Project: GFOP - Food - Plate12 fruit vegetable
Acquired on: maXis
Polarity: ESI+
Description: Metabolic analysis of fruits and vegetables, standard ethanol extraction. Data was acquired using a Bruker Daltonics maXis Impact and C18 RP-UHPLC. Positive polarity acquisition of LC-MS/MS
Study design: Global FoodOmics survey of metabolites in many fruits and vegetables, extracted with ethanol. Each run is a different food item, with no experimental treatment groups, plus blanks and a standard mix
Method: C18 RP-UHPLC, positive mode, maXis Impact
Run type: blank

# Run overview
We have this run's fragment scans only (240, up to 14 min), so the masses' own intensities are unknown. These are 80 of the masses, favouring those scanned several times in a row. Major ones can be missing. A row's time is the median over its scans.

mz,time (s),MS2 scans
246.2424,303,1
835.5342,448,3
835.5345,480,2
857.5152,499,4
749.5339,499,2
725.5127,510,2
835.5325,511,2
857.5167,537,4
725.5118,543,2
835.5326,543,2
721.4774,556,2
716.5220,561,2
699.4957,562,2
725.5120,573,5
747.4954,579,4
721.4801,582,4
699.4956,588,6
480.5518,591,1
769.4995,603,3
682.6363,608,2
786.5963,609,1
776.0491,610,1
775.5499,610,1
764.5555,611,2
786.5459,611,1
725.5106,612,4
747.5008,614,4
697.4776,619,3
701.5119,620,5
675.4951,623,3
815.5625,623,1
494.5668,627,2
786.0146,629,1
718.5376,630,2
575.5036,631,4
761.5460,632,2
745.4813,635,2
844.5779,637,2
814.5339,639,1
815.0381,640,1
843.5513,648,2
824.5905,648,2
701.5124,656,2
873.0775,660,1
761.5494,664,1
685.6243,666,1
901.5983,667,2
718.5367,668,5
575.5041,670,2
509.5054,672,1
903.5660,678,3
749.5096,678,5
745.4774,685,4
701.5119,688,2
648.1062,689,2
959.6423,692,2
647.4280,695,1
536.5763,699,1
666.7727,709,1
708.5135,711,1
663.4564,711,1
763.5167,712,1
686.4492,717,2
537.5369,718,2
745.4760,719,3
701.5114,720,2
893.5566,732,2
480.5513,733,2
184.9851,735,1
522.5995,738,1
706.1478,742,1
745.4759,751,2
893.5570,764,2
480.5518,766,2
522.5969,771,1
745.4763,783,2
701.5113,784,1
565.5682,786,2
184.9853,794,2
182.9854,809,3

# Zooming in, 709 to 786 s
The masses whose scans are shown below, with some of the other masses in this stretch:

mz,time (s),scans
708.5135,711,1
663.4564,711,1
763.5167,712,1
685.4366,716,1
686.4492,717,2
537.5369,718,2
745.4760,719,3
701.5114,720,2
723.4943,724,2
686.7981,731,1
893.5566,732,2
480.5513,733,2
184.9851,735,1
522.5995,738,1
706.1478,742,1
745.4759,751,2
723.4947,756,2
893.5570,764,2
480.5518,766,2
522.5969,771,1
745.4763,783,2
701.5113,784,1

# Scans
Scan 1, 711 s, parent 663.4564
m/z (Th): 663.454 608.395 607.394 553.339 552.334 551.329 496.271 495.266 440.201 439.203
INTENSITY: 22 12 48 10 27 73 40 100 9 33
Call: Tris(2,4-di-tert-butylphenyl)phosphate, C42H63O4P, [M+H]+, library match (level 2). SMILES CC(C)(C)c1ccc(OP(=O)(Oc2ccc(C(C)(C)C)cc2C(C)(C)C)Oc2ccc(C(C)(C)C)cc2C(C)(C)C)c(C(C)(C)C)c1 A positional isomer or stereoisomer could give the same spectrum.
Annotated peaks:
439.203 = C26H32O4P+
495.266 = C30H40O4P+ (C12H24 lost)
551.329 = C34H48O4P+ (C8H16 lost)
607.394 = C38H56O4P+ (C4H8 lost)
663.454 = precursor

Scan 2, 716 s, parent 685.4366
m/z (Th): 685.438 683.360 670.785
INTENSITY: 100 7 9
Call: Appears at about the same time as scan 1, and the two masses fit one molecule, C42H63O4P, as [M+H]+ there and [M+Na]+ here. That would make the ion C42H63NaO4P+.

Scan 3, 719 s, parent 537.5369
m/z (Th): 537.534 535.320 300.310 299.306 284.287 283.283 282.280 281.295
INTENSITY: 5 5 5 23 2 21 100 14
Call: [M+H]+ of C34H68N2O2; a weak lead is N-[2-(hexadecanoylamino)ethyl]hexadecanamide, CCCCCCCCCCCCCCCC(=O)NCCNC(=O)CCCCCCCCCCCCCCC or something close to it. (p = 0.68).
Annotated peaks:
281.295 = C18H37N2+
282.280 = C18H36NO+
299.306 = C18H39N2O+
537.534 = precursor

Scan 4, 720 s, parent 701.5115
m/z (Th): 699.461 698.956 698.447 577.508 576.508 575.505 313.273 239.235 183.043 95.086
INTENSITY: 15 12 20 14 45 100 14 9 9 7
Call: Likely formula C39H73O8P ([M+H]+, ion C39H74O8P+). (p = 0.90).
Annotated peaks:
95.086 = C7H11+
183.043 = C12H7O2+
313.273 = C19H37O3+
575.505 = C37H67O4+ (C2H7O4P lost)

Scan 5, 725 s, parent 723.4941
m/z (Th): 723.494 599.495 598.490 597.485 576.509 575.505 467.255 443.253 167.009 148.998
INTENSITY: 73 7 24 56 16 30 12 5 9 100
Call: [M+Na]+ of C39H73O8P; a weak lead is CCCCCC=CCC=CCCCCCCCC(=O)OCC(COP(=O)(O)OCC)OC(=O)CCCCCCCCCCCCCCC or something close to it. (p = 0.53). Likely class: Glycerophospholipids.
Annotated peaks:
148.998 = C2H7NaO4P+
167.009 = C2H9NaO5P+
467.255 = C23H41NaO6P+
575.505 = C37H67O4+ (C2H6NaO4P lost)
723.494 = precursor

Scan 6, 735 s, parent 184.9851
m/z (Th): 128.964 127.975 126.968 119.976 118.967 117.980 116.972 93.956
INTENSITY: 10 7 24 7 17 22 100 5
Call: Likely inorganic or metal-containing ion. (p = 0.80)

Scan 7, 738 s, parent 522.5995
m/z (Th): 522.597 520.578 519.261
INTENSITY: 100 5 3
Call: Best ion formula, uncertain: C36H76N+.

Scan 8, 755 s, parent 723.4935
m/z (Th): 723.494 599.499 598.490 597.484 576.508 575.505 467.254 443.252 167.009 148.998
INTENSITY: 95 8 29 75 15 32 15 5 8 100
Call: [M+Na]+ of C39H73O8P; a weak lead is CCCCCC=CCC=CCCCCCCCC(=O)OCC(COP(=O)(O)OCC)OC(=O)CCCCCCCCCCCCCCC or something close to it. (p = 0.53).
Annotated peaks:
148.998 = C2H7NaO4P+
167.009 = C2H9NaO5P+
443.252 = C21H41NaO6P+
467.254 = C23H41NaO6P+
575.505 = C37H67O4+ (C2H6NaO4P lost)
599.499 = C37H68NaO4+ (C2H5O4P lost)
723.494 = precursor

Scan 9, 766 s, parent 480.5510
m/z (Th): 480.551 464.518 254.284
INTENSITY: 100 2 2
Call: Best ion formula, uncertain: C33H70N+. A better scan would help confirm this. (p = 0.89).
Annotated peaks:
254.284 = C17H36N+
464.518 = C32H66N+ (CH4 lost)
480.551 = precursor

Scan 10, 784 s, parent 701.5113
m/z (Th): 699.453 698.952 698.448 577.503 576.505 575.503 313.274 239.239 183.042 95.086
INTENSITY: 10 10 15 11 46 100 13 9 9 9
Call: Likely formula C39H73O8P ([M+H]+, ion C39H74O8P+). (p = 0.89).
Annotated peaks:
95.086 = C7H11+
183.042 = C5H12O5P+
313.274 = C19H37O3+
575.503 = C37H67O4+ (C2H7O4P lost)

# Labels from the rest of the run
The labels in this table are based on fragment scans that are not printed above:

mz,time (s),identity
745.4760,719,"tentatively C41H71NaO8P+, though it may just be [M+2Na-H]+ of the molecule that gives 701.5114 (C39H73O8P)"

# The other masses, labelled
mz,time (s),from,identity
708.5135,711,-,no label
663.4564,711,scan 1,"putatively Tris(2,4-di-tert-butylphenyl)phosphate, C42H63O4P [M+H]+, usually a lab contaminant"
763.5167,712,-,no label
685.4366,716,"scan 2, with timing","probably [M+Na]+ of the molecule that gives 663.4564 (putatively Tris(2,4-di-tert-butylphenyl)phosphate), usually a lab contaminant"
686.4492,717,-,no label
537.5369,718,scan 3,"tentatively N-[2-(hexadecanoylamino)ethyl]hexadecanamide or an isomer, C34H68N2O2 [M+H]+, usually a lab contaminant"
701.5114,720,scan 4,probably C39H73O8P [M+H]+
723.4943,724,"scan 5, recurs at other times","tentatively CCCCCC=CCC=CCCCCCCCC(=O)OCC(COP(=O)(O)OCC)OC(=O)CCCCCCCCCCCCCCC or an isomer, C39H73O8P [M+Na]+ (perhaps background, or a peak's tail)"
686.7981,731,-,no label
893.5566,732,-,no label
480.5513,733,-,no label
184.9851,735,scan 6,probably an inorganic or metal-containing ion
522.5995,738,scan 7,tentatively C36H76N+
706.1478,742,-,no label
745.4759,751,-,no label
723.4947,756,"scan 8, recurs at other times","tentatively CCCCCC=CCC=CCCCCCCCC(=O)OCC(COP(=O)(O)OCC)OC(=O)CCCCCCCCCCCCCCC or an isomer, C39H73O8P [M+Na]+ (perhaps background, or a peak's tail)"
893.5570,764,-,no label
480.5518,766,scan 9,tentatively C33H70N+
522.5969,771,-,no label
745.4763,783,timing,probably [M+2Na-H]+ of the molecule that gives 701.5113 (C39H73O8P)
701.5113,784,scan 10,probably C39H73O8P [M+H]+

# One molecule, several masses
- At 711 s, 2 masses probably come from one molecule, putatively Tris(2,4-di-tert-butylphenyl)phosphate (C42H63O4P), usually a lab contaminant: 663.4564 [M+H]+ and 685.4366 [M+Na]+.
- At 784 s, 2 masses probably come from one molecule, C39H73O8P: 701.5113 [M+H]+ and 745.4763 [M+2Na-H]+.